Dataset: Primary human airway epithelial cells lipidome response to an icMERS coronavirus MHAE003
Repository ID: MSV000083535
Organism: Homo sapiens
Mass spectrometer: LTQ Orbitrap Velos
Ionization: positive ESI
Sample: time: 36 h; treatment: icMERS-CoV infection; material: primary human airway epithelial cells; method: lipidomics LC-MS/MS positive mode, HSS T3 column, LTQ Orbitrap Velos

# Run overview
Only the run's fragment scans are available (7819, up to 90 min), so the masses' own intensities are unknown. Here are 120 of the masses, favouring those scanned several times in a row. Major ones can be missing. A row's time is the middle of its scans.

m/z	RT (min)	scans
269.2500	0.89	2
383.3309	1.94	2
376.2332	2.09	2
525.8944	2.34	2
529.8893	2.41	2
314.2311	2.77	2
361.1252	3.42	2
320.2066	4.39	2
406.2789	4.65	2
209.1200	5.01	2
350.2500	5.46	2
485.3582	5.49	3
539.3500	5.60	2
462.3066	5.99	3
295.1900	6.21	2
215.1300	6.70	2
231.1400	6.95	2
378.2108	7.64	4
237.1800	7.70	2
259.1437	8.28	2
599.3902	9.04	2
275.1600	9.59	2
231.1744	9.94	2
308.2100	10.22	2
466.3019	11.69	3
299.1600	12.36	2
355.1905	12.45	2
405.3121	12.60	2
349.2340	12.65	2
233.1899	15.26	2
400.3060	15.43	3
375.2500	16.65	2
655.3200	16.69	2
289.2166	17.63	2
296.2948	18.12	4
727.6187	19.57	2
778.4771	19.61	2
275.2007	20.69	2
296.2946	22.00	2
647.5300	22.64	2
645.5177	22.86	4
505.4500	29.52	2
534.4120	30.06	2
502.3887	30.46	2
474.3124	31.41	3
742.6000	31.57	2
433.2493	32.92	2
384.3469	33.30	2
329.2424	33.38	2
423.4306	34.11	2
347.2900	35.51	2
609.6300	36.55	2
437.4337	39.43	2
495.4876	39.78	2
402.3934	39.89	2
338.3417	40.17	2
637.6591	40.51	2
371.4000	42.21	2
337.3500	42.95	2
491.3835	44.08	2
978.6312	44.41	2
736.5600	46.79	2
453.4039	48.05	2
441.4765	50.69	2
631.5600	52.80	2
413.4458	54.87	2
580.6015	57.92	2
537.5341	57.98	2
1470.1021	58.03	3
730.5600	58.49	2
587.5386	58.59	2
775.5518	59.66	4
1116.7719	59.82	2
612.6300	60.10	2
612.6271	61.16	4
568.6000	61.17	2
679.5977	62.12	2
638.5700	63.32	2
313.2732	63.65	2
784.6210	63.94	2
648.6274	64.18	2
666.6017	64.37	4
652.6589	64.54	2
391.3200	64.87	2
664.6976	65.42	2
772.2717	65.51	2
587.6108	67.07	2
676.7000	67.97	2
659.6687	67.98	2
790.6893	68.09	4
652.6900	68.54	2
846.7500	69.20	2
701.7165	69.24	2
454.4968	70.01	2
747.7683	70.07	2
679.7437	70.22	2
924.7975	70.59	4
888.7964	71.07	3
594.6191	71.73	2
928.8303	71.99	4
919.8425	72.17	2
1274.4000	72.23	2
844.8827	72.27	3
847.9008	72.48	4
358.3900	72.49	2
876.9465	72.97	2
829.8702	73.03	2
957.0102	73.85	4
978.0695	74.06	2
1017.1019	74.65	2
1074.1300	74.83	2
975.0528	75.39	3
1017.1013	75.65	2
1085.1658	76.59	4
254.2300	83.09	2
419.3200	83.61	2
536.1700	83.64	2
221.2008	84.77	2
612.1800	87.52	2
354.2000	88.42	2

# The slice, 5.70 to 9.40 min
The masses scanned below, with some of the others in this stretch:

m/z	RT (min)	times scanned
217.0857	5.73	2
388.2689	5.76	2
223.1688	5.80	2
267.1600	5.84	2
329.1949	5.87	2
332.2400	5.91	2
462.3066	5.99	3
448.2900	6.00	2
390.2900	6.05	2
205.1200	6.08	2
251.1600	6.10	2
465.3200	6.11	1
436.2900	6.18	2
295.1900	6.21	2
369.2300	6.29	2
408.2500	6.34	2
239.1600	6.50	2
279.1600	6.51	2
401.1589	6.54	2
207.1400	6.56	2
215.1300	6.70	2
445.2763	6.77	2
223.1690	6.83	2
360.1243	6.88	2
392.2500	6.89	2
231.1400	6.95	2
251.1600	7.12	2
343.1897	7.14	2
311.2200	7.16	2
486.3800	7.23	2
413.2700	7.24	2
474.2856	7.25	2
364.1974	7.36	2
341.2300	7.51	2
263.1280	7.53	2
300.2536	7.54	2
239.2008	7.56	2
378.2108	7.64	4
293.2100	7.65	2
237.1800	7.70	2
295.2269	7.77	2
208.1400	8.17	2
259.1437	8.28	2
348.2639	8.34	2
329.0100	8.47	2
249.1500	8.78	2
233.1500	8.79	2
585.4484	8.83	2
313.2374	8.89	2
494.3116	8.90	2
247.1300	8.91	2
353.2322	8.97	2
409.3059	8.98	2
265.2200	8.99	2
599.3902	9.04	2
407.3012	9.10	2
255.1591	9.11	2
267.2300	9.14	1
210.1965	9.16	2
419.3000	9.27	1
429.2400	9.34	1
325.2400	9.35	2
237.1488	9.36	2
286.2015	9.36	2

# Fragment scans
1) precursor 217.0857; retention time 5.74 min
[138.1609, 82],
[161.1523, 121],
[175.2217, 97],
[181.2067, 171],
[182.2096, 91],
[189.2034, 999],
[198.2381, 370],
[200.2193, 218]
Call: The ion is C13H13O3+. A better scan would help confirm this. Some main peaks are unassigned, so the spectrum may be mixed.

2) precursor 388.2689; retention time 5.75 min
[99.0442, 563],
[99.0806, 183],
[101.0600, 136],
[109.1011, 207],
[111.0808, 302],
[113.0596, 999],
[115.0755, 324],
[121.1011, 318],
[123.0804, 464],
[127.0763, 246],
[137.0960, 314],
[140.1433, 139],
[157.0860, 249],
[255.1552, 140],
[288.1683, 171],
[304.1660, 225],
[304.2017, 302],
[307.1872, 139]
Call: Small ions: 140.1433 C9H18N+, 127.0763 C7H11O2+, 121.1011 C9H13+, 109.1011 C8H13+. Tentative formulas, best first: C20H38NO6+ 0.43. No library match.

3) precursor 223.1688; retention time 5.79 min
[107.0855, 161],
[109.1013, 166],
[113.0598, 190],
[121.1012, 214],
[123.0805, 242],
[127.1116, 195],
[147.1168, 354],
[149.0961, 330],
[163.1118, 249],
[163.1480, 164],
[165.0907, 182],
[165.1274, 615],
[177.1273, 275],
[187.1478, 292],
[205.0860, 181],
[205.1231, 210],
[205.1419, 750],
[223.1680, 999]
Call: Ion C14H23O2+, likely [M+H]+ of C14H22O2; structure open.
Peaks:
- 107.0855 = C8H11+ (loss of C6H12O2)
- 109.1013 = C8H13+ (loss of C6H10O2)
- 113.0598 = C6H9O2+ (loss of C8H14)
- 121.1012 = C9H13+ (loss of C5H10O2)
- 123.0805 = C8H11O+ (loss of C6H12O)
- 127.1116 = C8H15O+ (loss of C6H8O)
- 147.1168 = C11H15+ (loss of C3H8O2)
- 149.0961 = C10H13O+ (loss of C4H10O)
- 163.1118 = C11H15O+ (loss of C3H8O)
- 163.1480 = C12H19+ (loss of C2H4O2)
- 165.0907 = C10H13O2+ (loss of C4H10)
- 165.1274 = C11H17O+ (loss of C3H6O)
- 177.1273 = C12H17O+ (loss of C2H6O)
- 187.1478 = C14H19+ (loss of 2 H2O)
- 223.1680 = precursor

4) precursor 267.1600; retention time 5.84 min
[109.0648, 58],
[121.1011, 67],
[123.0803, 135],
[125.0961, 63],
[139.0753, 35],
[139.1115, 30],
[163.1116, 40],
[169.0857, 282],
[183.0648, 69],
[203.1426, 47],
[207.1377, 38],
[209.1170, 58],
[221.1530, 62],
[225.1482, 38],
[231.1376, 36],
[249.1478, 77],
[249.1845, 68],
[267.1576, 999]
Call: Ion C15H23O4+, likely [M+H]+ of C15H22O4; structure open.
Peaks:
- 109.0648 = C7H9O+ (loss of C8H14O3)
- 121.1011 = C9H13+ (loss of C6H10O4)
- 123.0803 = C8H11O+ (loss of C7H12O3)
- 125.0961 = C8H13O+ (loss of C7H10O3)
- 139.0753 = C8H11O2+ (loss of C7H12O2)
- 139.1115 = C9H15O+ (loss of C6H8O3)
- 163.1116 = C11H15O+ (loss of C4H8O3)
- 169.0857 = C9H13O3+ (loss of C6H10O)
- 183.0648 = C9H11O4+ (loss of C6H12)
- 203.1426 = C14H19O+ (loss of CH2O2 + H2O)
- 207.1377 = C13H19O2+ (loss of C2H4O2)
- 209.1170 = C12H17O3+ (loss of C3H6O)
- 221.1530 = C14H21O2+ (loss of CH2O2)
- 225.1482 = C13H21O3+ (loss of C2H2O)
- 231.1376 = C15H19O2+ (loss of 2 H2O)
- 249.1478 = C15H21O3+ (loss of H2O)
- 267.1576 = precursor

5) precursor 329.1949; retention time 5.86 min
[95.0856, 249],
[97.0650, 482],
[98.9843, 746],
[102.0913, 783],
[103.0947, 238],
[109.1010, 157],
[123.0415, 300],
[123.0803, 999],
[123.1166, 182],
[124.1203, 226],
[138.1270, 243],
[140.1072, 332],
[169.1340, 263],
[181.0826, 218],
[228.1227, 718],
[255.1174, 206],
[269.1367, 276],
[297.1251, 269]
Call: Small ions: 123.1166 C9H15+, 109.1010 C8H13+, 95.0856 C7H11+. No confident formula. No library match.

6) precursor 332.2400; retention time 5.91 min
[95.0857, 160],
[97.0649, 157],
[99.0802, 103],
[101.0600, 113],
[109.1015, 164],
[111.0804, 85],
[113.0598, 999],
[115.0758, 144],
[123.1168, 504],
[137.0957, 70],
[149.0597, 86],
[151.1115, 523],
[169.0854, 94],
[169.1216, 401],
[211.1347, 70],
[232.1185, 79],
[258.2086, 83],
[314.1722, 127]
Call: Tentative formulas, best first: C17H34NO5+ 0.76. If right, neutral C17H33NO5, [M+H]+. Under C17H34NO5+: assigned product ions: 232.1185 C10H18NO5+, 169.1216 C10H17O2+, 169.0854 C9H13O3+, 151.1115 C10H15O+, 149.0597 C9H9O2+, 137.0957 C9H13O+, 123.1168 C9H15+, 115.0758 C6H11O2+, 113.0598 C6H9O2+, 111.0804 C7H11O+, 109.1015 C8H13+, 101.0600 C5H9O2+, 99.0802 C6H11O+, 97.0649 C6H9O+, 95.0857 C7H11+. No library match.

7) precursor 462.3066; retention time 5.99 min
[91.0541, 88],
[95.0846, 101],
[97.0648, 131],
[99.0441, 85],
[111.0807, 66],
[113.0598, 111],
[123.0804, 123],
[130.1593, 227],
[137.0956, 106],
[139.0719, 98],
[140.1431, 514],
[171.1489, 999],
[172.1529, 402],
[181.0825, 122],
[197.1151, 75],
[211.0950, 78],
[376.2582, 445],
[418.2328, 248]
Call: Small ions: 140.1431 C9H18N+, 130.1593 C8H20N+, 91.0541 C7H7+. No confident formula. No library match.

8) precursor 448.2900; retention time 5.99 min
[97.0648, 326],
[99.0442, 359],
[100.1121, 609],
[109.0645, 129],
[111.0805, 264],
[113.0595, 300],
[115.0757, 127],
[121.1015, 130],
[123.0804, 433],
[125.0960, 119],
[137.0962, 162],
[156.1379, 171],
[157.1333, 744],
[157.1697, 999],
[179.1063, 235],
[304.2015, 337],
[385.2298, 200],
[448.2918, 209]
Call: Tentative composition C22H42NO8+. A better scan would help confirm this.
Peaks:
- 97.0648 = C6H9O+
- 99.0442 = C5H7O2+
- 100.1121 = C6H14N+
- 109.0645 = C7H9O+
- 111.0805 = C7H11O+
- 113.0595 = C6H9O2+
- 115.0757 = C6H11O2+
- 121.1015 = C9H13+
- 123.0804 = C8H11O+
- 125.0960 = C8H13O+
- 137.0962 = C9H13O+
- 156.1379 = C9H18NO+
- 179.1063 = C11H15O2+
- 304.2015 = C19H28O3+•
- 448.2918 = precursor

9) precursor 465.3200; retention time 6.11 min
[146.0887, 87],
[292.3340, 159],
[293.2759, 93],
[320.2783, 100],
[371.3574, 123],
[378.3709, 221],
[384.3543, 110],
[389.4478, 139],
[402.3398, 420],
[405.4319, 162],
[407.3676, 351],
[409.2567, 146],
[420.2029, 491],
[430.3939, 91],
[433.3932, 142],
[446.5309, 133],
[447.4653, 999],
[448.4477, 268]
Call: Precursor loses C4H8 to 409.2567. No confident formula. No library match.

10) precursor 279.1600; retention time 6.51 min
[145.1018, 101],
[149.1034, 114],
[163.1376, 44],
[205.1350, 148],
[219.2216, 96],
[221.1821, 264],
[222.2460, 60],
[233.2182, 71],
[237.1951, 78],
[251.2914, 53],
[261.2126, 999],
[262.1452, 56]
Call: The ion is C16H23O4+. A better scan would help confirm this. Some main peaks are unassigned, so the spectrum may be mixed.

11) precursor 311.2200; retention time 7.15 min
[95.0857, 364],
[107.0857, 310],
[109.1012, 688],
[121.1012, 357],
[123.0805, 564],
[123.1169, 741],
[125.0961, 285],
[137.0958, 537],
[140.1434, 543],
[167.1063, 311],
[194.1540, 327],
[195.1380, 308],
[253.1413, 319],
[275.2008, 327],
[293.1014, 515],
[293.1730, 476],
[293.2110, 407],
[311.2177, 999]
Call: Tentative composition C18H31O4+. A better scan would help confirm this.
Peaks:
- 95.0857 = C7H11+
- 107.0857 = C8H11+
- 109.1012 = C8H13+
- 121.1012 = C9H13+ (loss of C9H18O4)
- 123.0805 = C8H11O+ (loss of C10H20O3)
- 123.1169 = C9H15+ (loss of C9H16O4)
- 125.0961 = C8H13O+ (loss of C10H18O3)
- 137.0958 = C9H13O+ (loss of C9H18O3)
- 167.1063 = C10H15O2+ (loss of C8H16O2)
- 195.1380 = C12H19O2+ (loss of C6H12O2)
- 275.2008 = C18H27O2+ (loss of 2 H2O)
- 293.2110 = C18H29O3+ (loss of H2O)

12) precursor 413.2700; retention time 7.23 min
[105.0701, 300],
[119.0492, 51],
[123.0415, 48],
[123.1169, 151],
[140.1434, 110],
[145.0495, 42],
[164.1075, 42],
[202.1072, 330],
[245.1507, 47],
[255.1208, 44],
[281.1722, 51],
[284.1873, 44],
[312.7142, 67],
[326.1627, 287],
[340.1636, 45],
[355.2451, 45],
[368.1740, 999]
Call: Small ions: 140.1434 C9H18N+, 123.1169 C9H15+, 105.0701 C8H9+. No confident formula. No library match.

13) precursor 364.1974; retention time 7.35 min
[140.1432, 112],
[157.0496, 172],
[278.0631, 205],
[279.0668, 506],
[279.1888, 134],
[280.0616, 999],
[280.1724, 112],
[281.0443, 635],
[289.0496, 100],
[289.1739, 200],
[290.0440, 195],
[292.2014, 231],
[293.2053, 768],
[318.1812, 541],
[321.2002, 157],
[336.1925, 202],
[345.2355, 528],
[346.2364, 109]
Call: Small ions: 140.1432 C9H18N+. No confident formula. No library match.

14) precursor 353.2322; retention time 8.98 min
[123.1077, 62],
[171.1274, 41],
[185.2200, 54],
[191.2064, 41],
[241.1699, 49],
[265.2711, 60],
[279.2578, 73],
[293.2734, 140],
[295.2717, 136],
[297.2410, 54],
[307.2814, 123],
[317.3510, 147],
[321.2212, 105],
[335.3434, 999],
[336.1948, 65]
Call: The ion is C20H33O5+. A better scan would help confirm this. Some main peaks are unassigned, so the spectrum may be mixed.

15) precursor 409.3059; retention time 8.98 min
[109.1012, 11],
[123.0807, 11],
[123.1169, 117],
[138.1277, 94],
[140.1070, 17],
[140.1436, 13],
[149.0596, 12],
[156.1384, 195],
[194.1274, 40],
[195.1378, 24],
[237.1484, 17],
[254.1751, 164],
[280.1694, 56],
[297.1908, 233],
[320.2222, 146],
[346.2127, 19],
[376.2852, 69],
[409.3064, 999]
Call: Ion C23H41N2O4+, likely [M+H]+ of C23H40N2O4; structure open.
Peaks:
- 109.1012 = C8H13+
- 123.0807 = C8H11O+
- 123.1169 = C9H15+
- 138.1277 = C9H16N+
- 140.1070 = C8H14NO+
- 140.1436 = C9H18N+
- 149.0596 = C9H9O2+
- 156.1384 = C9H18NO+
- 195.1378 = C12H19O2+
- 237.1484 = C14H21O3+ (loss of C9H20N2O)
- 254.1751 = C14H24NO3+ (loss of C9H17NO)
- 320.2222 = C19H30NO3+ (loss of C4H11NO)
- 409.3064 = precursor

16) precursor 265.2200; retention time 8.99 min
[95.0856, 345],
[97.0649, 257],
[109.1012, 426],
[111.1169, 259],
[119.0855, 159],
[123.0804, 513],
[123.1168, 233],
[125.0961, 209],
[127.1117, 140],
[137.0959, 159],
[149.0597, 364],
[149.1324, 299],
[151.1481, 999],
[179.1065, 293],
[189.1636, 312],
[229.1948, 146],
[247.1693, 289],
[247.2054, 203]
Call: No confident formula. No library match.

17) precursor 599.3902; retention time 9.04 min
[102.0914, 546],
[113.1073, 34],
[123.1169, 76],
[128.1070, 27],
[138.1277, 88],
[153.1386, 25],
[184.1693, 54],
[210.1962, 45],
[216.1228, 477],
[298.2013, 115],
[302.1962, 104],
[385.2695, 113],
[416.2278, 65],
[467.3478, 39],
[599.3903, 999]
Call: Small ions: 138.1277 C9H16N+, 123.1169 C9H15+, 113.1073 C6H13N2+. Tentative formulas, best first: C31H55N2O9+ 0.11. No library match.

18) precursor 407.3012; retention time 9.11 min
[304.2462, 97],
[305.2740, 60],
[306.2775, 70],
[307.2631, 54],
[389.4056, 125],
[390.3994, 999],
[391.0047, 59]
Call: Tentative composition C22H39N4O3+. A better scan would help confirm this. Some main peaks are unassigned, so the spectrum may be mixed.

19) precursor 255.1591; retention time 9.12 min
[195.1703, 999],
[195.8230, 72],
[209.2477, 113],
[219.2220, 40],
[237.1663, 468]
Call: Tentative composition C14H23O4+. A better scan would help confirm this. Some main peaks are unassigned, so the spectrum may be mixed.

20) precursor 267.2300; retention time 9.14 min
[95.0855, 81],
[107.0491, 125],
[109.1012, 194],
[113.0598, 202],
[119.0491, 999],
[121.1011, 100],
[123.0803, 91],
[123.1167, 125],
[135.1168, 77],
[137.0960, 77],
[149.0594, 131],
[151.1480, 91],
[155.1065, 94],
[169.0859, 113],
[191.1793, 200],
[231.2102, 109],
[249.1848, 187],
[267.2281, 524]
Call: Precursor loses 2 H2O to 231.2102. Tentative formulas, best first: C17H31O2+ 0.74. Under C17H31O2+: assigned ions: 231.2102 C17H27+, 191.1793 C14H23+, 155.1065 C9H15O2+, 151.1480 C11H19+, 137.0960 C9H13O+, 135.1168 C10H15+, 123.1167 C9H15+, 123.0803 C8H11O+, 121.1011 C9H13+, 113.0598 C6H9O2+, 109.1012 C8H13+, 107.0491 C7H7O+, 95.0855 C7H11+. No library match.

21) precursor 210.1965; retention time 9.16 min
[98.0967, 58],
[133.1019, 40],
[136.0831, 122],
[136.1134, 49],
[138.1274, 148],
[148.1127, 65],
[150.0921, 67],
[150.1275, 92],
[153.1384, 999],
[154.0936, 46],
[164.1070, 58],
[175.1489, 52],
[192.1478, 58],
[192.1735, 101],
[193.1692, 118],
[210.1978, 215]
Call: Ion C12H24N3+, likely [M+H]+ of C12H23N3; structure open. A better scan would help confirm this.
Peaks:
- 98.0967 = C6H12N+ (loss of C6H12N2)
- 138.1274 = C9H16N+ (loss of C3H8N2)
- 150.1275 = C10H16N+ (loss of C2H8N2)
- 153.1384 = C9H17N2+ (loss of C3H7N)
- 193.1692 = C12H21N2+ (loss of NH3)
- 210.1978 = precursor

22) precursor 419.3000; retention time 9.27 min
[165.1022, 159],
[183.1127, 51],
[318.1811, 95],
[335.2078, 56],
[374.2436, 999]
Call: Precursor loses C2H7N to 374.2436. Tentative formulas, best first: C23H39N4O3+ 0.40. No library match.

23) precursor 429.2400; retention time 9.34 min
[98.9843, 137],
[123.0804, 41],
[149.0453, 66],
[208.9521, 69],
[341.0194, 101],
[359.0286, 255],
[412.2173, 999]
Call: Likely siloxane background ion. A better scan would help confirm this.

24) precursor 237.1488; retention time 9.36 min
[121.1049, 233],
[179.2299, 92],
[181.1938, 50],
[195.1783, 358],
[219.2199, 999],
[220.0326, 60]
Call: Tentative composition C14H21O3+. A better scan would help confirm this. Some main peaks are unassigned, so the spectrum may be mixed.

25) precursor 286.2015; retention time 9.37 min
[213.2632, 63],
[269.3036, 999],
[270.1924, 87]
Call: Tentative composition C15H28NO4+. A better scan would help confirm this. Some main peaks are unassigned, so the spectrum may be mixed.

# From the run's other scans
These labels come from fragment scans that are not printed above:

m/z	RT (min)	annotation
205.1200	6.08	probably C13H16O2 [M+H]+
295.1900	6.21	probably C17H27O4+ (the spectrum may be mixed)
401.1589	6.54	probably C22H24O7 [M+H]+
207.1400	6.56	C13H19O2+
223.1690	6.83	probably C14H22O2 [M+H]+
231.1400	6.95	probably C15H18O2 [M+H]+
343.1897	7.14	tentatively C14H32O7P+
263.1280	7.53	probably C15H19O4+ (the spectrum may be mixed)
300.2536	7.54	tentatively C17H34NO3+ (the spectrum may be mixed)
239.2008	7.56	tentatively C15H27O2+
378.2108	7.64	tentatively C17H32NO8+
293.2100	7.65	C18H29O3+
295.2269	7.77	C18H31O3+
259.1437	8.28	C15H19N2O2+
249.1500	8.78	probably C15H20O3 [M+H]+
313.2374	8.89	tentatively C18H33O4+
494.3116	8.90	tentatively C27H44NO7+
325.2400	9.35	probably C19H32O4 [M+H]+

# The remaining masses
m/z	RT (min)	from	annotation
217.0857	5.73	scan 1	probably C13H13O3+ (the spectrum may be mixed)
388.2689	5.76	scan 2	unlabelled
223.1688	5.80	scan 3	probably C14H22O2 [M+H]+
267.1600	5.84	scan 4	probably C15H22O4 [M+H]+
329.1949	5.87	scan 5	unlabelled
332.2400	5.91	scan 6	unlabelled
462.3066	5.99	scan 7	unlabelled
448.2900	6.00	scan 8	tentatively C22H42NO8+
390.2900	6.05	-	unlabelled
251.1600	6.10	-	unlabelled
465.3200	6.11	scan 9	unlabelled
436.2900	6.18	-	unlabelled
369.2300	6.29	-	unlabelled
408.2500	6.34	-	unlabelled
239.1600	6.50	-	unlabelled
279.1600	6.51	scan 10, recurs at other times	probably C16H23O4+ (the spectrum may be mixed) (perhaps background, or a peak's tail)
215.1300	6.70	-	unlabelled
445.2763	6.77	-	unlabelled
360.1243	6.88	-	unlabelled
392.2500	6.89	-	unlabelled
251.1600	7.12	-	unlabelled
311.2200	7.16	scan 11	tentatively C18H31O4+
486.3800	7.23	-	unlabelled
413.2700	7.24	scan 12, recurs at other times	unlabelled (perhaps background, or a peak's tail)
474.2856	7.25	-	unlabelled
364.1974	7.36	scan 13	unlabelled
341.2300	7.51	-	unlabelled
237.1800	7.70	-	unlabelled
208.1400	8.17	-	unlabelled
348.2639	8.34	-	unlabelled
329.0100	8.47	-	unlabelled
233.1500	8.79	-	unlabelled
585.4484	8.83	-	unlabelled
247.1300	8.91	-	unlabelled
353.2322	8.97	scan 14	probably C20H33O5+ (the spectrum may be mixed)
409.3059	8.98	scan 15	probably C23H40N2O4 [M+H]+
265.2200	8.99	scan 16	unlabelled
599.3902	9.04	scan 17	unlabelled
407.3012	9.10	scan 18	tentatively C22H39N4O3+ (the spectrum may be mixed)
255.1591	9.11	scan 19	tentatively C14H23O4+ (the spectrum may be mixed)
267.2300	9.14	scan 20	unlabelled
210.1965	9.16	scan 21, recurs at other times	probably C12H23N3 [M+H]+ (perhaps background, or a peak's tail)
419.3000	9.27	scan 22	unlabelled
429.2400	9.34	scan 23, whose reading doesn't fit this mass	unlabelled
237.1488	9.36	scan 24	tentatively C14H21O3+ (the spectrum may be mixed)
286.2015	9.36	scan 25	tentatively C15H28NO4+ (the spectrum may be mixed)